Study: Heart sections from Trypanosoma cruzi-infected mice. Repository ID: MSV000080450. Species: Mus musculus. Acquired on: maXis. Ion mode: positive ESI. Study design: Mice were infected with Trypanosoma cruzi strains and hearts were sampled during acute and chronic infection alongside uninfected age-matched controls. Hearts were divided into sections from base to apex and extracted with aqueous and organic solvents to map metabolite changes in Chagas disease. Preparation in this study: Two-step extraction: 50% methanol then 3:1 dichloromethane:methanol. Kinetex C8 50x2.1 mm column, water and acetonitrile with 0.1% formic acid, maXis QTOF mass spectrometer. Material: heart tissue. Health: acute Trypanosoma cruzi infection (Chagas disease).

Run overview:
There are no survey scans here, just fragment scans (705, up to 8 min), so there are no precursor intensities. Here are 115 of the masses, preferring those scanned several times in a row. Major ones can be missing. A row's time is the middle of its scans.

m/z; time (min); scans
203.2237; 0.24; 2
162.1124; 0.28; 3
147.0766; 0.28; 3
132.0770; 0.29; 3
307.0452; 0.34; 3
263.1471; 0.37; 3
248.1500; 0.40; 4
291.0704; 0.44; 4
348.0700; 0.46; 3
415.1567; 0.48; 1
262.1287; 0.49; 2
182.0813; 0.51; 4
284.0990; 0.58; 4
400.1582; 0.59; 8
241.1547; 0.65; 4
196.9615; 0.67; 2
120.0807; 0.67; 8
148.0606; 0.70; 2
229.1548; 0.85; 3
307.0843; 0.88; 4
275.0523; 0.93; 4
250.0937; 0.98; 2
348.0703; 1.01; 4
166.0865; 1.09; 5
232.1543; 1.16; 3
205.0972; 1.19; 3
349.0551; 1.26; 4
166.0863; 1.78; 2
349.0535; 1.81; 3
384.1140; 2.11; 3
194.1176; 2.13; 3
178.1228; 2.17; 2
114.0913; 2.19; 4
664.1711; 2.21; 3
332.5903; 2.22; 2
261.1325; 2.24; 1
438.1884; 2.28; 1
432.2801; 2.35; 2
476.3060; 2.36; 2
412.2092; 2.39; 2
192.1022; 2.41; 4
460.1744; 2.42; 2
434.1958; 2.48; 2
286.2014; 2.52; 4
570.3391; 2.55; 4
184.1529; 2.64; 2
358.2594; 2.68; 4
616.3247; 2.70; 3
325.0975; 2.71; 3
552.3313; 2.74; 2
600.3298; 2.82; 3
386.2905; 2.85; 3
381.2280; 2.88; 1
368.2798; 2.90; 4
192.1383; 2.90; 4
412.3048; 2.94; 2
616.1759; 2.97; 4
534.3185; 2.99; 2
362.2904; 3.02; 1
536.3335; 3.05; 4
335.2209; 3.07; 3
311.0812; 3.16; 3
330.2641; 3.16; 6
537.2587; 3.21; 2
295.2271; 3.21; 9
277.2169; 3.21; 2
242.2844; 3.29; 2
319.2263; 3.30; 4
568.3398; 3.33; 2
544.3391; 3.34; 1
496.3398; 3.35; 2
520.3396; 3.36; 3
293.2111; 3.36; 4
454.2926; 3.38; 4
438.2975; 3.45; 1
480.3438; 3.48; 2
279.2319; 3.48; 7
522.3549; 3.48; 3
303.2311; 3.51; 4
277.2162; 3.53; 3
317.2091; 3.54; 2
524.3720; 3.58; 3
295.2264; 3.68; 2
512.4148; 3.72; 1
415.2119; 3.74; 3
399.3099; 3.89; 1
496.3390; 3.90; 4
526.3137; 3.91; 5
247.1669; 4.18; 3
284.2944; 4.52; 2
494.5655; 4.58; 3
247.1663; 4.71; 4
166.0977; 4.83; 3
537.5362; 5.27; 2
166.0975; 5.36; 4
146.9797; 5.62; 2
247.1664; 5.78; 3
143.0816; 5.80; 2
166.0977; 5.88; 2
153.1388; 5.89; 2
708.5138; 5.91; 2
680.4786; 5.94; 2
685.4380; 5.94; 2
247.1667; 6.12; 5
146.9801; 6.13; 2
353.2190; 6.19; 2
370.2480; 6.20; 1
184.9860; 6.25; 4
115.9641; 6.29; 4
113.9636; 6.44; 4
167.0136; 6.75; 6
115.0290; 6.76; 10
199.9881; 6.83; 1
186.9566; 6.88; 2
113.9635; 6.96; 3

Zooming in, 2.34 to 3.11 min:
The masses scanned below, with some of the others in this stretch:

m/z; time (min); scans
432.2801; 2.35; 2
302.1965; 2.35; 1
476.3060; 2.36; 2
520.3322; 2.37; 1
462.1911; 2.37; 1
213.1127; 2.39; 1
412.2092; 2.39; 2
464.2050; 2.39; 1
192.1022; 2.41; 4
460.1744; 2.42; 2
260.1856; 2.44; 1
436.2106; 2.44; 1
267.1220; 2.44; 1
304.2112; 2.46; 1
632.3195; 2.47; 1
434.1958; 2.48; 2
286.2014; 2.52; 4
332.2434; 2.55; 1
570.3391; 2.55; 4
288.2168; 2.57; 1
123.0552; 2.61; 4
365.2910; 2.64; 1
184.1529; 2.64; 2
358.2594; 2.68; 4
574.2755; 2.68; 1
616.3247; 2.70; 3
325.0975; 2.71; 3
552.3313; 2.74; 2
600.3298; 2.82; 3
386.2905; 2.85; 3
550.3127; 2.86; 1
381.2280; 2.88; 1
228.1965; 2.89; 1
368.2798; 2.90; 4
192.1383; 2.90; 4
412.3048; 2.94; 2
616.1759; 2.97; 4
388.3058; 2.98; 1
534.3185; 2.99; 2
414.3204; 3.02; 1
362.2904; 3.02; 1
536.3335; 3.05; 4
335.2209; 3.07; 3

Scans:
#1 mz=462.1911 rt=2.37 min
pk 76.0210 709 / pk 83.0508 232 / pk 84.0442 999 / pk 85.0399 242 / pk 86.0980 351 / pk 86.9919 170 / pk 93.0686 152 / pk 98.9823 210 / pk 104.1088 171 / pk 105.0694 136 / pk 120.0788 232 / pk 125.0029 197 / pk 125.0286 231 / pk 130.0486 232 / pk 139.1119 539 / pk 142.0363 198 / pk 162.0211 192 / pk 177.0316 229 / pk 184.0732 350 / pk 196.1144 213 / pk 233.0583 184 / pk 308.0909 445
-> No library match. No confident formula. Small ions: 85.0399 C3H5N2O+.

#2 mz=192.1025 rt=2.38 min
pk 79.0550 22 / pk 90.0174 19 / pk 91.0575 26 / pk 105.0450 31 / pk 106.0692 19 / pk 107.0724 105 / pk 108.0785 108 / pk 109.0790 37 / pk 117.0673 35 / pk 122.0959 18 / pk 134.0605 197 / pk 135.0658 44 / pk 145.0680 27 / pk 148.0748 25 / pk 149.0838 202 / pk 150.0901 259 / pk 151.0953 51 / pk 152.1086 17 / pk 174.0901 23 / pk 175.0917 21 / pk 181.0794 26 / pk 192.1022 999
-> The ion is C11H14NO2+. This scan alone may not settle the call.
Peaks: 79.0550: C6H7+; 122.0959: C8H12N+ (loss of C3H2O2); 134.0605: C8H8NO+ (loss of C3H6O); 148.0748: C9H10NO+ (loss of C2H4O); 150.0901: C9H12NO+ (loss of C2H2O); 174.0901: C11H12NO+ (loss of H2O); 192.1022: C11H14NO2+ precursor

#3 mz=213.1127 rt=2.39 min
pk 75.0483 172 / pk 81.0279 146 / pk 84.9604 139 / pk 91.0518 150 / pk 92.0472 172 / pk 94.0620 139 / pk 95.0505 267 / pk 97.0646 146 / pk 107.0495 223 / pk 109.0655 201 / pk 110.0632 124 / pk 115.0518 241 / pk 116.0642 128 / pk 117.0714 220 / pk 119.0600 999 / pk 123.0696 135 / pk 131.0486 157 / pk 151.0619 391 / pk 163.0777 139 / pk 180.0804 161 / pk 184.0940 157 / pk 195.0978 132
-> The ion is C11H17O4+. This scan alone may not settle the call. Some main peaks are unassigned, so the spectrum may be mixed.

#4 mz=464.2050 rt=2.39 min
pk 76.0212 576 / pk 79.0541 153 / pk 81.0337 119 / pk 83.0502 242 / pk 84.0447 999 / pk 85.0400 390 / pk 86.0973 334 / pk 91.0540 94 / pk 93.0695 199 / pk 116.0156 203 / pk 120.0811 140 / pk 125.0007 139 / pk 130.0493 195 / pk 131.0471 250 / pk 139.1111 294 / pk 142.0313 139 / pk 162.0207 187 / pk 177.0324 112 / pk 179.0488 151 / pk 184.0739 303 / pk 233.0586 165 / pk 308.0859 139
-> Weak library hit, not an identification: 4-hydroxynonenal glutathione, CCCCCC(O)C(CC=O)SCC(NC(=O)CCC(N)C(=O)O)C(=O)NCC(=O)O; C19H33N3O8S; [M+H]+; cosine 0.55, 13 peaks. Tentative formulas, best first: C19H34N3O8S+ 0.09. Small ions: 120.0811 C8H10N+, 86.0973 C5H12N+, 85.0400 C3H5N2O+, 84.0447 C4H6NO+. Possible markers: 84.0447 (glutamate or glutamine fragment).

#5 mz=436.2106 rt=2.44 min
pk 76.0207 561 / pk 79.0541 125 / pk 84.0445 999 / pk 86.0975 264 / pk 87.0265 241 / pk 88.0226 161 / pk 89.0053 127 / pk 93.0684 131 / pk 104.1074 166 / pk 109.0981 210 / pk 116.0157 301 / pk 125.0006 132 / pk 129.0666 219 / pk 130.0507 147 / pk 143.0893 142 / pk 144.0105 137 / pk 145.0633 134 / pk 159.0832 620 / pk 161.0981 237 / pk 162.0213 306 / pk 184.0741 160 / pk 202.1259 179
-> C18H34N3O7S+; most likely C18H33N3O7S as [M+H]+. No structure assigned.
Chance of each structure for C18H33N3O7S [M+H]+: 0.06 NC(CCC(=O)NC(CSCCCCCCCCO)C(=O)NCC(=O)O)C(=O)O (in silico); 0.05 CCCCCC(CCO)SCC(NC(=O)CCC(N)C(=O)O)C(=O)NCC(=O)O (in silico); 0.03 Glutamyl-S-(C8H17O)-cysteinylglycine, CCCCCCCC(O)SCC(NC(=O)CCC(N)C(=O)O)C(=O)NCC(=O)O; 0.86 not listed
Peaks: 76.0207: C2H6NS+; 79.0541: C6H7+; 84.0445: C4H6NO+; 86.0975: C5H12N+; 87.0265: C4H7S+; 88.0226: C3H6NS+; 89.0053: C3H5OS+; 93.0684: C7H9+; 104.1074: C5H14NO+; 116.0157: C4H6NOS+; 129.0666: C5H9N2O2+; 130.0507: C5H8NO3+; 143.0893: C8H15S+; 144.0105: C5H6NO2S+; 159.0832: C8H15OS+; 162.0213: C5H8NO3S+; 202.1259: C10H20NOS+

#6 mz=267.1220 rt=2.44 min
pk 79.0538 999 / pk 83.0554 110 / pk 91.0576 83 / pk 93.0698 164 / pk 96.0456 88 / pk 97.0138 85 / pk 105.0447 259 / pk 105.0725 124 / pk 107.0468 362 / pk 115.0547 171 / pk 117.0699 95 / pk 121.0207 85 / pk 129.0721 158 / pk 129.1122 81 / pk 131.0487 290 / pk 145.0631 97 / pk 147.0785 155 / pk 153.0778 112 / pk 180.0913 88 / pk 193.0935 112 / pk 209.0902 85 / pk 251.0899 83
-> Best ion formula, uncertain: C14H19O5+.
Peaks: 79.0538: C6H7+; 93.0698: C7H9+; 115.0547: C9H7+; 117.0699: C9H9+; 131.0487: C9H7O+; 145.0631: C10H9O+; 251.0899: C13H15O5+ (loss of CH4)

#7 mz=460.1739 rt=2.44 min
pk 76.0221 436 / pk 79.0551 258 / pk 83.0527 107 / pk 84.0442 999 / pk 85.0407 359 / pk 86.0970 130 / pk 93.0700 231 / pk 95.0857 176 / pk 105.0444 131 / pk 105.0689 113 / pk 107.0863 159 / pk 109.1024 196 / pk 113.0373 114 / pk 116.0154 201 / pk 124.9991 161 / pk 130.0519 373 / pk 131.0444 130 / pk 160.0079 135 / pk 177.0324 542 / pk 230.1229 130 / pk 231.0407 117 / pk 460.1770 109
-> Best ion formula, uncertain: C18H32NNaO9P+. This ion alone may not settle the call.
Peaks: 79.0551: C6H7+; 84.0442: C4H6NO+; 86.0970: C5H12N+; 93.0700: C7H9+; 95.0857: C7H11+; 107.0863: C8H11+; 109.1024: C8H13+

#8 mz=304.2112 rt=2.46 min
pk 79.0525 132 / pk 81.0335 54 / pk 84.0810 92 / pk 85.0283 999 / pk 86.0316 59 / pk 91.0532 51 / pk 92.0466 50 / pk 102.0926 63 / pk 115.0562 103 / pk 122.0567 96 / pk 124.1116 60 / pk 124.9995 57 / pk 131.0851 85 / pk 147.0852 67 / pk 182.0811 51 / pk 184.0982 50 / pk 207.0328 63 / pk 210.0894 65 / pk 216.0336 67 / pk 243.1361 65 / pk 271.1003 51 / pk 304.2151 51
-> Best ion formula, uncertain: C15H30NO5+.
Peaks: 81.0335: C5H5O+; 84.0810: C5H10N+; 85.0283: C4H5O2+; 91.0532: C7H7+; 102.0926: C5H12NO+; 124.1116: C8H14N+; 131.0851: C10H11+; 304.2151: C15H30NO5+ precursor

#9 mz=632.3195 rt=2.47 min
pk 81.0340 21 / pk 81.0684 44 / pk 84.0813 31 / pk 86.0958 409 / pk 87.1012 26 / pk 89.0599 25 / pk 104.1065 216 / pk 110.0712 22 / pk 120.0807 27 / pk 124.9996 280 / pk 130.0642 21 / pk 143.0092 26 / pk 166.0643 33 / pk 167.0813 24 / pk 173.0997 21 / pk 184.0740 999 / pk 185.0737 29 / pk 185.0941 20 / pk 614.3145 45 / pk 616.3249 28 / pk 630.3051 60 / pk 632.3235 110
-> Best ion formula, uncertain: C30H51NO11P+. This ion alone may not settle the call.
Peaks: 81.0684: C6H9+; 86.0958: C5H12N+; 104.1065: C5H14NO+; 124.9996: C2H6O4P+; 614.3145: C30H49NO10P+ (loss of H2O); 632.3235: C30H51NO11P+ precursor

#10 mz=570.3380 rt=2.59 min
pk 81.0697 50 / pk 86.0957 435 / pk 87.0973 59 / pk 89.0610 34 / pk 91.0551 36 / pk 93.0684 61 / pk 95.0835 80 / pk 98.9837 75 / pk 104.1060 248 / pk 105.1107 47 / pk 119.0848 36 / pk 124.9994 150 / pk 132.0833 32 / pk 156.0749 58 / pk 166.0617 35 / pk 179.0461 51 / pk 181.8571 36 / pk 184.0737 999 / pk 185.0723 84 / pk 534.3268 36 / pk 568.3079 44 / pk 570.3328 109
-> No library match. No confident formula. Small ions: 104.1060 C5H14NO+, 86.0957 C5H12N+. Possible markers: 104.1060 (choline).

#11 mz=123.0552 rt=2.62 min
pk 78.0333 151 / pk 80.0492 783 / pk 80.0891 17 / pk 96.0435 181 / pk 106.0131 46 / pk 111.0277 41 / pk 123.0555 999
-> [M+H]+ of C6H6N2O, probably Nicotinamide, NC(=O)c1cccnc1. Likely class: Pyridines and derivatives.
Chance of each structure for C6H6N2O [M+H]+: 0.90 Nicotinamide, NC(=O)c1cccnc1; 0.10 not listed
Peaks: 78.0333: C5H4N+ (loss of CH3NO); 80.0492: C5H6N+ (loss of HNCO); 96.0435: C5H6NO+ (loss of HCN); 123.0555: C6H7N2O+ precursor

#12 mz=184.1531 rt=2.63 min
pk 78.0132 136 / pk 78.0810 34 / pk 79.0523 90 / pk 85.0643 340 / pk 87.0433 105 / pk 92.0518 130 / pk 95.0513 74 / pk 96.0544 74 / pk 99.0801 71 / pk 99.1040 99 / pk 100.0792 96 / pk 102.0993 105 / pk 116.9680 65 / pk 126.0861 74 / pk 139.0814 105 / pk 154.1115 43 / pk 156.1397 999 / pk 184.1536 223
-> Likely inorganic or metal-containing ion. This scan alone may not settle the call.

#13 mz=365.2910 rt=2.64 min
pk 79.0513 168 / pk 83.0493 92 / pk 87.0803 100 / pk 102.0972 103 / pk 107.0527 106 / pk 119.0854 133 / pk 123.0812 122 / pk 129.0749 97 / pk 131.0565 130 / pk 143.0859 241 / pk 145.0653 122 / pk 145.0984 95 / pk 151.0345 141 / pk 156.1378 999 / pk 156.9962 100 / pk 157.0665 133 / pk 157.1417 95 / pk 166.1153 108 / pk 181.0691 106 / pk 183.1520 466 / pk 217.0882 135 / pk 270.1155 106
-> The ion is C20H37N4O2+. This scan alone may not settle the call.
Peaks: 83.0493: C5H7O+; 87.0803: C5H11O+; 119.0854: C9H11+; 123.0812: C8H11O+; 143.0859: C11H11+; 145.0653: C10H9O+; 145.0984: C6H13N2O2+; 156.1378: C9H18NO+

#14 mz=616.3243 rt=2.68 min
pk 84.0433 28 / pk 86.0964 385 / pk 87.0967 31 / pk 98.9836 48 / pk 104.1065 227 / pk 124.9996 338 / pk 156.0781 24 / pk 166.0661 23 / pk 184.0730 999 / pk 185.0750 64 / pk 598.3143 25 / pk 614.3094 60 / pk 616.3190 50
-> A weak lead: LPC 22:6;O3, C30H50NO10P, [M+H]+.
Peaks: 86.0964: C5H12N+; 98.9836: H4O4P+; 104.1065: C5H14NO+; 124.9996: C2H6O4P+; 184.0730: C5H15NO4P+; 616.3190: C30H51NO10P+ precursor

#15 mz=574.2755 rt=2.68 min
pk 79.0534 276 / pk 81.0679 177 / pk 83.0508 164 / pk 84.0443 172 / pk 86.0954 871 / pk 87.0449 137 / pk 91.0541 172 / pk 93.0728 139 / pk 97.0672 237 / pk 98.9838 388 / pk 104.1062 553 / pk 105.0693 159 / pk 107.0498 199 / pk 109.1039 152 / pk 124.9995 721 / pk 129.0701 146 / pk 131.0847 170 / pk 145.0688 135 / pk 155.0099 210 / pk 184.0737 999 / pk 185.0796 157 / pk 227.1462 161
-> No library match. No confident formula. Small ions: 129.0701 C10H9+, 104.1062 C5H14NO+, 87.0449 C4H7O2+, 86.0954 C5H12N+. Possible markers: 104.1062 (choline).

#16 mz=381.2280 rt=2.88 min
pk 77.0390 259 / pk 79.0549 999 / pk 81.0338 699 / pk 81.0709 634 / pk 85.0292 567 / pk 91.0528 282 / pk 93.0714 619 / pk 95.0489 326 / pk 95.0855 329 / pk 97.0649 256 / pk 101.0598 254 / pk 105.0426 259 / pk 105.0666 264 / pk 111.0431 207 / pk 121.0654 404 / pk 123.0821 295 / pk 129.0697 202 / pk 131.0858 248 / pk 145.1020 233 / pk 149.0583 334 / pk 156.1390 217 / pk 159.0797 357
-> C21H33O6+; most likely C21H32O6 as [M+H]+. No structure assigned.
Peaks: 77.0390: C6H5+; 79.0549: C6H7+; 81.0338: C5H5O+; 81.0709: C6H9+; 85.0292: C4H5O2+; 91.0528: C7H7+; 93.0714: C7H9+; 95.0489: C6H7O+; 95.0855: C7H11+; 97.0649: C6H9O+; 101.0598: C5H9O2+; 111.0431: C6H7O2+; 121.0654: C8H9O+; 129.0697: C10H9+; 131.0858: C10H11+; 145.1020: C11H13+; 149.0583: C9H9O2+; 159.0797: C11H11O+

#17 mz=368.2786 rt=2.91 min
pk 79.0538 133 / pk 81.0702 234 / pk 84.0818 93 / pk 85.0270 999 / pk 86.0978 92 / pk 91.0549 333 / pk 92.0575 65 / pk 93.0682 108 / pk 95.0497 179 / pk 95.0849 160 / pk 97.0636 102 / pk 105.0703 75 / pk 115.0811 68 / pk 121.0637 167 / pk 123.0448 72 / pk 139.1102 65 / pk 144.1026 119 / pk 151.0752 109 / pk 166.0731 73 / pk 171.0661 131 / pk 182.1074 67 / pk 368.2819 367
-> Best ion formula, uncertain: C21H38NO4+. Likely class: Fatty Acyls.
Peaks: 79.0538: C6H7+; 81.0702: C6H9+; 84.0818: C5H10N+; 85.0270: C4H5O2+; 86.0978: C5H12N+; 91.0549: C7H7+; 93.0682: C7H9+; 95.0497: C6H7O+; 95.0849: C7H11+; 97.0636: C6H9O+; 105.0703: C8H9+; 121.0637: C8H9O+; 123.0448: C7H7O2+; 139.1102: C9H15O+; 144.1026: C7H14NO2+; 151.0752: C9H11O2+; 171.0661: C8H11O4+; 368.2819: C21H38NO4+ precursor

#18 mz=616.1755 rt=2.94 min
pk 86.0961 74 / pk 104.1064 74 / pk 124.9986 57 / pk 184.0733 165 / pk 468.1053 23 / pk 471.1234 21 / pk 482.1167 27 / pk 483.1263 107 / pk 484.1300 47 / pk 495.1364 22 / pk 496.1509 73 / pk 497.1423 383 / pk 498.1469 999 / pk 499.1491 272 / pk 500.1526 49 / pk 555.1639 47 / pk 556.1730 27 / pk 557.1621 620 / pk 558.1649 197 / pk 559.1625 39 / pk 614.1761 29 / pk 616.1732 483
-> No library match. No confident formula. Small ions: 104.1064 C5H14NO+, 86.0961 C5H12N+.

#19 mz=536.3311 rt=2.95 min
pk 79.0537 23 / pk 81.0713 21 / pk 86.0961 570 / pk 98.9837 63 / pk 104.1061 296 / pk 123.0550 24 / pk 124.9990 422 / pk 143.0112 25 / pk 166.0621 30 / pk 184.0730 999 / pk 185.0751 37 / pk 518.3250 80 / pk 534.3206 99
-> C26H51NO8P+; most likely C26H50NO8P as [M+H]+. No structure assigned. Likely class: Glycerophospholipids.
Peaks: 86.0961: C5H12N+; 98.9837: H4O4P+; 104.1061: C5H14NO+; 124.9990: C2H6O4P+; 184.0730: C5H15NO4P+; 518.3250: C26H49NO7P+ (loss of H2O)

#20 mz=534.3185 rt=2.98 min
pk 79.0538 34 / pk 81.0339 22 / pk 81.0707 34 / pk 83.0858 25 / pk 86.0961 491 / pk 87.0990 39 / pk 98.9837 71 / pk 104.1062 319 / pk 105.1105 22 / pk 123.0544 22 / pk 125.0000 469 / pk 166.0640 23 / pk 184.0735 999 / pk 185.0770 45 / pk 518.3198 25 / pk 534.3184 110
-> Likely the lipid PC 18:2 (C26H48NO8P, [M+H]+).
Peaks: 86.0961: C5H12N+; 98.9837: H4O4P+; 104.1062: C5H14NO+; 125.0000: C2H6O4P+; 184.0735: C5H15NO4P+; 534.3184: C26H49NO8P+ precursor

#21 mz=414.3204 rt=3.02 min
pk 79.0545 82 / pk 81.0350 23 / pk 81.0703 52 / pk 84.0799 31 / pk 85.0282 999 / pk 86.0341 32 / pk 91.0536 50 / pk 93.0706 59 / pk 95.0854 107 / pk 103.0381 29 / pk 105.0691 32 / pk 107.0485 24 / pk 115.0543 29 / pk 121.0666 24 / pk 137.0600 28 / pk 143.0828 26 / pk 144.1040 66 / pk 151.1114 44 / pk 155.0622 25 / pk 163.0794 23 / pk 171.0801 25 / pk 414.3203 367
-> Best ion formula, uncertain: C23H44NO5+.
Peaks: 79.0545: C6H7+; 81.0703: C6H9+; 85.0282: C4H5O2+; 91.0536: C7H7+; 93.0706: C7H9+; 95.0854: C7H11+; 151.1114: C10H15O+; 414.3203: C23H44NO5+ precursor

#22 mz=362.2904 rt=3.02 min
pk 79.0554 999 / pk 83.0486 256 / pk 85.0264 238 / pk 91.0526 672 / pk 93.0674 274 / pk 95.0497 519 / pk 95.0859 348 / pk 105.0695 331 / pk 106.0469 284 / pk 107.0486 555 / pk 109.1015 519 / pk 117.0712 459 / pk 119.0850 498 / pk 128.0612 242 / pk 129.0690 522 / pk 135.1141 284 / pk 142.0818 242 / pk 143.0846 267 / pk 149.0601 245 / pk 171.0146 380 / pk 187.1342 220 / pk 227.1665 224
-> Best ion formula, uncertain: C19H40NO5+. This ion alone may not settle the call.
Peaks: 79.0554: C6H7+; 83.0486: C5H7O+; 91.0526: C7H7+; 95.0497: C6H7O+; 95.0859: C7H11+; 105.0695: C8H9+; 107.0486: C7H7O+; 109.1015: C8H13+; 117.0712: C9H9+; 119.0850: C9H11+; 129.0690: C10H9+; 143.0846: C11H11+; 149.0601: C9H9O2+; 187.1342: C10H19O3+

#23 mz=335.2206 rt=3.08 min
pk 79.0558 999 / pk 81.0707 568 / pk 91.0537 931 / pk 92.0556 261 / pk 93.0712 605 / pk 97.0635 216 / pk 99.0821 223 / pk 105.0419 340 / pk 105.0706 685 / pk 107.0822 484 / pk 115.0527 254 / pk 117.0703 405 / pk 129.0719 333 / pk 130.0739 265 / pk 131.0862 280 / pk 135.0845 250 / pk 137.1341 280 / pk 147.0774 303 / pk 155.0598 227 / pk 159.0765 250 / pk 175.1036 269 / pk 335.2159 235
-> The ion is C20H31O4+.

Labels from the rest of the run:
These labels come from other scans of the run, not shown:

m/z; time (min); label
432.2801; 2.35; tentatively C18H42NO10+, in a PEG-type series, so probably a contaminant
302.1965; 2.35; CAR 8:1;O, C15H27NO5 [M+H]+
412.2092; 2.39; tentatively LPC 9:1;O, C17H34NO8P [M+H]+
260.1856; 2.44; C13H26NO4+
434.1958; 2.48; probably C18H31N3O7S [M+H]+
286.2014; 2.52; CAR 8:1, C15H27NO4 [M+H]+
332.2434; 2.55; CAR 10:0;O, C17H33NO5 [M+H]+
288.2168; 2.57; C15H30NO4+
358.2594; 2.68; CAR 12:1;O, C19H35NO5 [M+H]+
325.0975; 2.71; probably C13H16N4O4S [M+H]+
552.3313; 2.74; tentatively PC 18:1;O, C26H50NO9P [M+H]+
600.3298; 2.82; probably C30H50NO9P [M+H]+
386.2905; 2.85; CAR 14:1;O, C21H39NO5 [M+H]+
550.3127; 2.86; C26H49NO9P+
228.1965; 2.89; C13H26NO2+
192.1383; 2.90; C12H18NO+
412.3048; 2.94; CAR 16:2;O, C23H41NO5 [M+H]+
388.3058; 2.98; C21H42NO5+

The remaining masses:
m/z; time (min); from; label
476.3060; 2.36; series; probably a PEG-type polymer or detergent, in a series with steps of C2H4O
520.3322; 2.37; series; probably a PEG-type polymer or detergent, in a series with steps of C2H4O
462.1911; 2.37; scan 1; unknown
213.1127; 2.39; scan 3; probably C11H17O4+ (the spectrum may be mixed)
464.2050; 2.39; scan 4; unknown
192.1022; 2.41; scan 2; probably C11H14NO2+
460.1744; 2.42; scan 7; tentatively C18H32NNaO9P+
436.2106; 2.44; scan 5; probably C18H33N3O7S [M+H]+
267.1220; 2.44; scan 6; tentatively C14H19O5+
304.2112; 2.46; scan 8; tentatively C15H30NO5+
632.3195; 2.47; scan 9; tentatively C30H51NO11P+
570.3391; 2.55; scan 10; unknown
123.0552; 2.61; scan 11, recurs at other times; likely Nicotinamide, C6H6N2O [M+H]+ (perhaps background, or a peak's tail)
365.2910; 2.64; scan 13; probably C20H37N4O2+
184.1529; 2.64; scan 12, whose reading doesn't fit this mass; unknown
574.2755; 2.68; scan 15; unknown
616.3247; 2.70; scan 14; tentatively LPC 22:6;O3, C30H50NO10P [M+H]+
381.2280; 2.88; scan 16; probably C21H32O6 [M+H]+
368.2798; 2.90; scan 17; tentatively C21H38NO4+
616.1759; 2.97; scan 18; unknown
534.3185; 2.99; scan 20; likely PC 18:2, C26H48NO8P [M+H]+
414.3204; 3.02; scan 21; tentatively C23H44NO5+
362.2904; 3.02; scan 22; tentatively C19H40NO5+
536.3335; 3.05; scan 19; probably C26H50NO8P [M+H]+
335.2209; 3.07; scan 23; probably C20H31O4+